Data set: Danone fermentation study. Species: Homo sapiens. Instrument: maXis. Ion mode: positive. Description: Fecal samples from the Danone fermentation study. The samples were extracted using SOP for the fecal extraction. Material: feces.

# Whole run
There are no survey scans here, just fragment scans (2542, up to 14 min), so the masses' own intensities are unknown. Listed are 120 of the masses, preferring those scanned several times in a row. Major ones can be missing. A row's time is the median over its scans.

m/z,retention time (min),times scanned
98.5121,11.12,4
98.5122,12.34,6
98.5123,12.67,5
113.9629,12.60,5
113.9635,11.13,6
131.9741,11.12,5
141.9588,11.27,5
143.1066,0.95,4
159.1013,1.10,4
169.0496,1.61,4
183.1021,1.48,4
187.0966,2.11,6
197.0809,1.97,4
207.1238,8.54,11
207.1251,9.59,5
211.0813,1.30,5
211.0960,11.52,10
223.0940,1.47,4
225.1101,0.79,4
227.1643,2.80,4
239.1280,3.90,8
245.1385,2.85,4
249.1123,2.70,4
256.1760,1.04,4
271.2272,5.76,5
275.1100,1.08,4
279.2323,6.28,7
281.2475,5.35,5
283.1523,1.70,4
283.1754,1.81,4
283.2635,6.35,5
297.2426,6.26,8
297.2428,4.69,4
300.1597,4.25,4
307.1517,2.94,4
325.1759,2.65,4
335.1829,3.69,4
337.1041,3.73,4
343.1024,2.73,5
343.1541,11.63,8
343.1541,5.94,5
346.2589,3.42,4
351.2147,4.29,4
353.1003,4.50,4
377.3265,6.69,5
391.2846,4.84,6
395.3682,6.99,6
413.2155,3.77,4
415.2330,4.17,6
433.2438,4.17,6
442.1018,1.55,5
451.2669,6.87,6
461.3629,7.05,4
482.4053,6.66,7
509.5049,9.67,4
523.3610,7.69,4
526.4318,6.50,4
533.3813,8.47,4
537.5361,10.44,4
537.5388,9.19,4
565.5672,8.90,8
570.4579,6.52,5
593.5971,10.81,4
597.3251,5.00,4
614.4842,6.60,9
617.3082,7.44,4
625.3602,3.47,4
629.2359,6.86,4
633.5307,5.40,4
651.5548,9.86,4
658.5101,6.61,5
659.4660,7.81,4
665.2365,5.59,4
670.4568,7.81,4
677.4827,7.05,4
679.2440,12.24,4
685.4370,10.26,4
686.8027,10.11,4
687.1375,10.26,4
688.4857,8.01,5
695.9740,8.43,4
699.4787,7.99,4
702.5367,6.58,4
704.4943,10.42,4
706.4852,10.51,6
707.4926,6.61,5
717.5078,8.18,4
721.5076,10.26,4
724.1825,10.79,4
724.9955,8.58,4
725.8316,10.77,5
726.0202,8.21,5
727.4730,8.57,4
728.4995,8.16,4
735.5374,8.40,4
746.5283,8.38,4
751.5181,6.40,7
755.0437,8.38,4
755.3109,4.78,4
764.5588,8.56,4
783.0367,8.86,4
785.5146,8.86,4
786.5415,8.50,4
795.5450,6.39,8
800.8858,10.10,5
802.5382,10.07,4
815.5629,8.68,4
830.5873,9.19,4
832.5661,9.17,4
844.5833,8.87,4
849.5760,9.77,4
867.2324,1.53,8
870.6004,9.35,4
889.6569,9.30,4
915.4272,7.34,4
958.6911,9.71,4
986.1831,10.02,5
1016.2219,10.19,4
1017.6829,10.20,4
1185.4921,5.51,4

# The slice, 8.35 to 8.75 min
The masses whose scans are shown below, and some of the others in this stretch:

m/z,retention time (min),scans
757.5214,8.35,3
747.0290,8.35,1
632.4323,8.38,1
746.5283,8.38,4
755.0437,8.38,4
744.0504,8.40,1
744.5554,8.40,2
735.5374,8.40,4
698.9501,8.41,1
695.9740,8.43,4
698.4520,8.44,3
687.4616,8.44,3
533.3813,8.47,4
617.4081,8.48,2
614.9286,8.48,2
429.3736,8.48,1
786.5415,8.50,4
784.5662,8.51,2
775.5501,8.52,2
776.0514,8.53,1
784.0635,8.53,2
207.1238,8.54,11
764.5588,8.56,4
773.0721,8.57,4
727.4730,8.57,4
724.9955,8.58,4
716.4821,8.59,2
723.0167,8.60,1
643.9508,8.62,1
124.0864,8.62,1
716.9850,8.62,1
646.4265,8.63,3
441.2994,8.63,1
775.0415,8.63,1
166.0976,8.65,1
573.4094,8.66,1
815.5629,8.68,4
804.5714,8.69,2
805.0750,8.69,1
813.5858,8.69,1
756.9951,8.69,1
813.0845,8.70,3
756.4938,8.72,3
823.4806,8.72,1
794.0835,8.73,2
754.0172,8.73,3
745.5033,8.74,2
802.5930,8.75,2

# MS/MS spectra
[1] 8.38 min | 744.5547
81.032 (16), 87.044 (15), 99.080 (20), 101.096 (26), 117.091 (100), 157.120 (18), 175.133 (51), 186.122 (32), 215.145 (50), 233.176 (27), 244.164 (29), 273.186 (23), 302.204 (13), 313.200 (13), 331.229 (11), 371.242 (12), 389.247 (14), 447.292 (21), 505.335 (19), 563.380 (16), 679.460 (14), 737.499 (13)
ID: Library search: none. No formula scored well. Fragments with one fitting formula: 117.091 C6H13O2+, 101.096 C6H13O+, 99.080 C6H11O+, 87.044 C4H7O2+.

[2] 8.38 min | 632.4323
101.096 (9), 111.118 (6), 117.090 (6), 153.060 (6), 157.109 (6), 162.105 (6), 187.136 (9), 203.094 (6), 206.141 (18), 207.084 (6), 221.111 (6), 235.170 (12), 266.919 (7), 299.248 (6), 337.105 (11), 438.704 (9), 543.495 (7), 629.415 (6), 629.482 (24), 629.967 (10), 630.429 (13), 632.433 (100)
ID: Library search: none. No formula scored well. Fragments with one fitting formula: 157.109 C6H13N4O+, 101.096 C6H13O+.

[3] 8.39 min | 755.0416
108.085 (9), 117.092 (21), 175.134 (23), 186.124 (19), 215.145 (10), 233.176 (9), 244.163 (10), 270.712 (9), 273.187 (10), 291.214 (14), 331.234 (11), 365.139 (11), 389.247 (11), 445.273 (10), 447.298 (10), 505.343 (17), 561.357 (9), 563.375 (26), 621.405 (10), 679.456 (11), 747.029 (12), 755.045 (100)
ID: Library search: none. No formula scored well. Fragments with one fitting formula: 117.092 C6H13O2+.

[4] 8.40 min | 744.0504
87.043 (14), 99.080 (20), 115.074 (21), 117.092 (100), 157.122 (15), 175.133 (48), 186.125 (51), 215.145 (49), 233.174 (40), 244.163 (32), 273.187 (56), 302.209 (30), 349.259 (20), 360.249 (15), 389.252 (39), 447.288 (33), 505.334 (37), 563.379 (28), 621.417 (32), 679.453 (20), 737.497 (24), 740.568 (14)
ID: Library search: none. No formula scored well. Fragments with one fitting formula: 157.122 C9H17O2+, 87.043 C4H7O2+.

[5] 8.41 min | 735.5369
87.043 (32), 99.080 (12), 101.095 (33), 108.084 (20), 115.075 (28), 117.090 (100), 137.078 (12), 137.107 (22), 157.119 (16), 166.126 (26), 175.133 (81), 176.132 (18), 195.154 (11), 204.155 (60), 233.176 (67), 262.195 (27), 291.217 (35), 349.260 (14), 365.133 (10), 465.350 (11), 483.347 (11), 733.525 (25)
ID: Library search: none. No formula scored well. Fragments with one fitting formula: 137.107 C8H13N2+, 115.075 C6H11O2+.

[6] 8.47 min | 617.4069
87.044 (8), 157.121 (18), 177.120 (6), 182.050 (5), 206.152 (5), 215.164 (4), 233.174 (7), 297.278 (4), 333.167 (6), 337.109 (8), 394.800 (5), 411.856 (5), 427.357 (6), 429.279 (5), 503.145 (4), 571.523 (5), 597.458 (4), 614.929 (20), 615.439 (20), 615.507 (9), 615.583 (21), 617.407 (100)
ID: Ion formula probably C36H57O8+. This scan alone may not settle the call.

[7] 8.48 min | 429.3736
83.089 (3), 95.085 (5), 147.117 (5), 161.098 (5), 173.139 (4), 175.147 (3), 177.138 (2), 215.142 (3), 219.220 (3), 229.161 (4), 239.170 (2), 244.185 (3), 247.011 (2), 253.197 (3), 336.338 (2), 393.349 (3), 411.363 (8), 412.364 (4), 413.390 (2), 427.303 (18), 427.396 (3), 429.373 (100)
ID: Ion formula probably C29H49O2+.

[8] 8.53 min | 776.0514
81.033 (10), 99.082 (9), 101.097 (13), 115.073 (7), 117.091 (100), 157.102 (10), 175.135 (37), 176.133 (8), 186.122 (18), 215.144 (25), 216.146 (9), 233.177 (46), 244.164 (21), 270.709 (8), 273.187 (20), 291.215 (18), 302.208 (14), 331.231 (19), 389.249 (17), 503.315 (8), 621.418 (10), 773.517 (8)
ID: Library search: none. No formula scored well. Fragments with one fitting formula: 157.102 C12H13+, 117.091 C6H13O2+.

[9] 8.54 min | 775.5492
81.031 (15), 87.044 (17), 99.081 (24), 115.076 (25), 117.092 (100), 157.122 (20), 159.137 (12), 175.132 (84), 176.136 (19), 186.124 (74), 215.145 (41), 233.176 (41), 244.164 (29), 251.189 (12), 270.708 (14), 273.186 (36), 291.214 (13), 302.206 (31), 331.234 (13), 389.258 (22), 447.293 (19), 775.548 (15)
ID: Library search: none. No formula scored well. Fragments with one fitting formula: 117.092 C6H13O2+, 115.076 C6H11O2+, 99.081 C6H11O+, 87.044 C4H7O2+.

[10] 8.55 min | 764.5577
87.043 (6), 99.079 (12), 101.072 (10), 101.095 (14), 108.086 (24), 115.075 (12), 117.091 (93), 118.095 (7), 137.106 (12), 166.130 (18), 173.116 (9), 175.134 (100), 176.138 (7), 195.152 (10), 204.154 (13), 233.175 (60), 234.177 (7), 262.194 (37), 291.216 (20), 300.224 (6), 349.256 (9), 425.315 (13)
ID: Ion formula probably C44H79NO7P+. This scan alone may not settle the call.

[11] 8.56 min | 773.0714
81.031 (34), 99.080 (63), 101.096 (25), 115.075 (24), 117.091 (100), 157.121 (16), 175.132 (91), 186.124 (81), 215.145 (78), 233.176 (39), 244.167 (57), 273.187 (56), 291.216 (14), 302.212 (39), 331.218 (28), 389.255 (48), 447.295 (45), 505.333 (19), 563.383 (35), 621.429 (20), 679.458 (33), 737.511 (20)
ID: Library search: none. No formula scored well. Fragments with one fitting formula: 117.091 C6H13O2+, 115.075 C6H11O2+, 101.096 C6H13O+.

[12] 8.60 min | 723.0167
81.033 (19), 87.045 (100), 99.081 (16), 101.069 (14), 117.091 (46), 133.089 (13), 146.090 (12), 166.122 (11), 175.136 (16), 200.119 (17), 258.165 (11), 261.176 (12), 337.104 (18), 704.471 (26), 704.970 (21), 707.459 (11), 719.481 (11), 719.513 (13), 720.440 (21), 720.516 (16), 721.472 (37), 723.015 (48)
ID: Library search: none. No formula scored well. Fragments with one fitting formula: 117.091 C6H13O2+, 99.081 C6H11O+.

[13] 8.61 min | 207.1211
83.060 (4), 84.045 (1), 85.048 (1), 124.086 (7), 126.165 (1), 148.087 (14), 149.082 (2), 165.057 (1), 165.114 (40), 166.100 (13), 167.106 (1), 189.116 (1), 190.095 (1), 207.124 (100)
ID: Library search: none. No formula scored well. Fragments with one fitting formula: 149.082 C7H9N4+, 83.060 C4H7N2+.

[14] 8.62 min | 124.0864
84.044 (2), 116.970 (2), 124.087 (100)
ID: Ion formula probably C6H10N3+. This scan alone may not settle the call.

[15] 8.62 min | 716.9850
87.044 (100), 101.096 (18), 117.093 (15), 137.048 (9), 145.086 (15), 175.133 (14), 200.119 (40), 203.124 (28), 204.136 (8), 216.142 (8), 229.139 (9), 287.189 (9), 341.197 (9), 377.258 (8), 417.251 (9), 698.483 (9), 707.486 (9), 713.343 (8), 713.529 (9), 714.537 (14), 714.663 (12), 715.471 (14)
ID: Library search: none. No formula scored well. Fragments with one fitting formula: 145.086 C7H13O3+, 87.044 C4H7O2+.

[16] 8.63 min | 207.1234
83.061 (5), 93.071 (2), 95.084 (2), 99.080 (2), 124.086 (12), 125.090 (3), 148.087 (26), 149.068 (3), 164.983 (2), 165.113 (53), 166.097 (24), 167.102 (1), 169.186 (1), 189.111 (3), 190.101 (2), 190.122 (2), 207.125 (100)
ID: Composition C10H15N4O+; not identified further. This scan alone may not settle the call.
Fragment ions: 207.125 = C10H15N4O+ precursor; 166.097 = C8H12N3O+ loss of C2H3N; 165.113 = C8H13N4+ loss of C2H2O; 148.087 = C8H10N3+ loss of C2H5NO; 83.061 = C4H7N2+

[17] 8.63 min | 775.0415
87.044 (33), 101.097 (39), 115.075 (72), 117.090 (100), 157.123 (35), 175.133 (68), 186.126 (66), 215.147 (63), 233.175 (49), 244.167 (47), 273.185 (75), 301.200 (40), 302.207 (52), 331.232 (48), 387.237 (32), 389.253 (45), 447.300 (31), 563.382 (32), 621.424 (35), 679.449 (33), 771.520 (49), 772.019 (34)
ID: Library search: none. No formula scored well. Fragments with one fitting formula: 157.123 C9H17O2+, 115.075 C6H11O2+, 87.044 C4H7O2+.

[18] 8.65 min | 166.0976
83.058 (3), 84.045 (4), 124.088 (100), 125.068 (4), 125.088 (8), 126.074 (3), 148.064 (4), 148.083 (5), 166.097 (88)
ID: Composition C8H12N3O+; not identified further. This scan alone may not settle the call.

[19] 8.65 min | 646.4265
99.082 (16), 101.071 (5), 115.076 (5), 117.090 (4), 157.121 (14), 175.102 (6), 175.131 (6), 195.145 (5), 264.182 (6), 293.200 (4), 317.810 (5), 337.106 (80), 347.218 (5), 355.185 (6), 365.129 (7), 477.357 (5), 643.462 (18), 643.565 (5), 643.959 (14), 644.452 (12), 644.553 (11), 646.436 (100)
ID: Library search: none. No formula scored well. Fragments with one fitting formula: 115.076 C6H11O2+, 101.071 C4H9N2O+.

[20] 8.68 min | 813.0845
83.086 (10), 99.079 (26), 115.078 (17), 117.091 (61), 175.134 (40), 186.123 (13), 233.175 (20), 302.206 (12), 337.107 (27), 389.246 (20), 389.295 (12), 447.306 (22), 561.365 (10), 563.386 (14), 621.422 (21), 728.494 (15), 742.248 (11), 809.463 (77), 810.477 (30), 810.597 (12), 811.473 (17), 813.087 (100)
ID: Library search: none. No formula scored well. Fragments with one fitting formula: 117.091 C6H13O2+, 83.086 C6H11+.

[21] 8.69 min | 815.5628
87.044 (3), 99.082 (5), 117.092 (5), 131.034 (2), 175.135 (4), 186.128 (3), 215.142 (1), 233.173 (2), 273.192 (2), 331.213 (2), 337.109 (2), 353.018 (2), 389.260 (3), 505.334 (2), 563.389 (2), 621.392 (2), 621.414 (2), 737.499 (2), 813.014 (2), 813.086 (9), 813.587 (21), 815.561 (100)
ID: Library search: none. No formula scored well. Fragments with one fitting formula: 131.034 C5H7O4+, 87.044 C4H7O2+.

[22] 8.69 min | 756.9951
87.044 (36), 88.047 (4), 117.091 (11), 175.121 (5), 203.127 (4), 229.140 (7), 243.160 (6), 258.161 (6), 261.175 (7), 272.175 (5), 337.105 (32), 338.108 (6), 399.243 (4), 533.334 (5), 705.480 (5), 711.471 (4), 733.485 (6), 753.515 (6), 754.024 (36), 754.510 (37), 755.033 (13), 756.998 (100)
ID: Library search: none. No formula scored well. Fragments with one fitting formula: 117.091 C6H13O2+, 87.044 C4H7O2+.

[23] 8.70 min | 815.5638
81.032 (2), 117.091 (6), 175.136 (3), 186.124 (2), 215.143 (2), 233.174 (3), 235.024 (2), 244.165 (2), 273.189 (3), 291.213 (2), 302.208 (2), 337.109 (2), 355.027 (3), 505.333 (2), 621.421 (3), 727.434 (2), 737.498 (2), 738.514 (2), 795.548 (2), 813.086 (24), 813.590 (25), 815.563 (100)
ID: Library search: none. No formula scored well. Fragments with one fitting formula: 117.091 C6H13O2+.

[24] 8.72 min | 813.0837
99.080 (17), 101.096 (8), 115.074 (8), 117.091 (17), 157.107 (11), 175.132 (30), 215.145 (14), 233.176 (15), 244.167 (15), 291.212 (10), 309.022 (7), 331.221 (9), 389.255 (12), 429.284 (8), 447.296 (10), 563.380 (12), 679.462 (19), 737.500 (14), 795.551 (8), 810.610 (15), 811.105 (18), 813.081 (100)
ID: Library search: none. No formula scored well. Fragments with one fitting formula: 117.091 C6H13O2+, 101.096 C6H13O+, 99.080 C6H11O+.

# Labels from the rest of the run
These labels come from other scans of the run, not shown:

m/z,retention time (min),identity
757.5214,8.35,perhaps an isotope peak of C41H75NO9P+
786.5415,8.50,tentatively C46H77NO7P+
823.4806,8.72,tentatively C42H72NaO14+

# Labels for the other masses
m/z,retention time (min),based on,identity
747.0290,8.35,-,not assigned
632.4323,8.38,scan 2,not assigned
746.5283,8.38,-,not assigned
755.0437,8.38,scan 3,not assigned
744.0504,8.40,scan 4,not assigned
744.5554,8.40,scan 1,not assigned
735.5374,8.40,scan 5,not assigned
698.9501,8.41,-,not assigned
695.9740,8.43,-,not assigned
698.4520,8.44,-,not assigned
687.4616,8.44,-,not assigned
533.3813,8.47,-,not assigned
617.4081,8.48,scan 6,tentatively C36H57O8+
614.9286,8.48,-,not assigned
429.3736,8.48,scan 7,tentatively C29H49O2+
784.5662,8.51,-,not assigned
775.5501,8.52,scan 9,not assigned
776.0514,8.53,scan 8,not assigned
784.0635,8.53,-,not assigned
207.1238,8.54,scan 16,probably C10H15N4O+
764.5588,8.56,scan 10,tentatively C44H79NO7P+
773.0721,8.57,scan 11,not assigned
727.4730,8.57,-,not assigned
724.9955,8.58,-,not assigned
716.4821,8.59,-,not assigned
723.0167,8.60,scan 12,not assigned
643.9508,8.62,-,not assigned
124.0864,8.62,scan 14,tentatively C6H10N3+
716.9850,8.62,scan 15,not assigned
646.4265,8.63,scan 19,not assigned
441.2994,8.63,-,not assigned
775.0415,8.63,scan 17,not assigned
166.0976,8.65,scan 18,probably C8H12N3O+
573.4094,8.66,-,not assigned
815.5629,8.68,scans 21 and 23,not assigned
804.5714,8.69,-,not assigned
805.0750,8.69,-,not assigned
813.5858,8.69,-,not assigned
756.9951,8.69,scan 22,not assigned
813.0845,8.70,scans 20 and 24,not assigned
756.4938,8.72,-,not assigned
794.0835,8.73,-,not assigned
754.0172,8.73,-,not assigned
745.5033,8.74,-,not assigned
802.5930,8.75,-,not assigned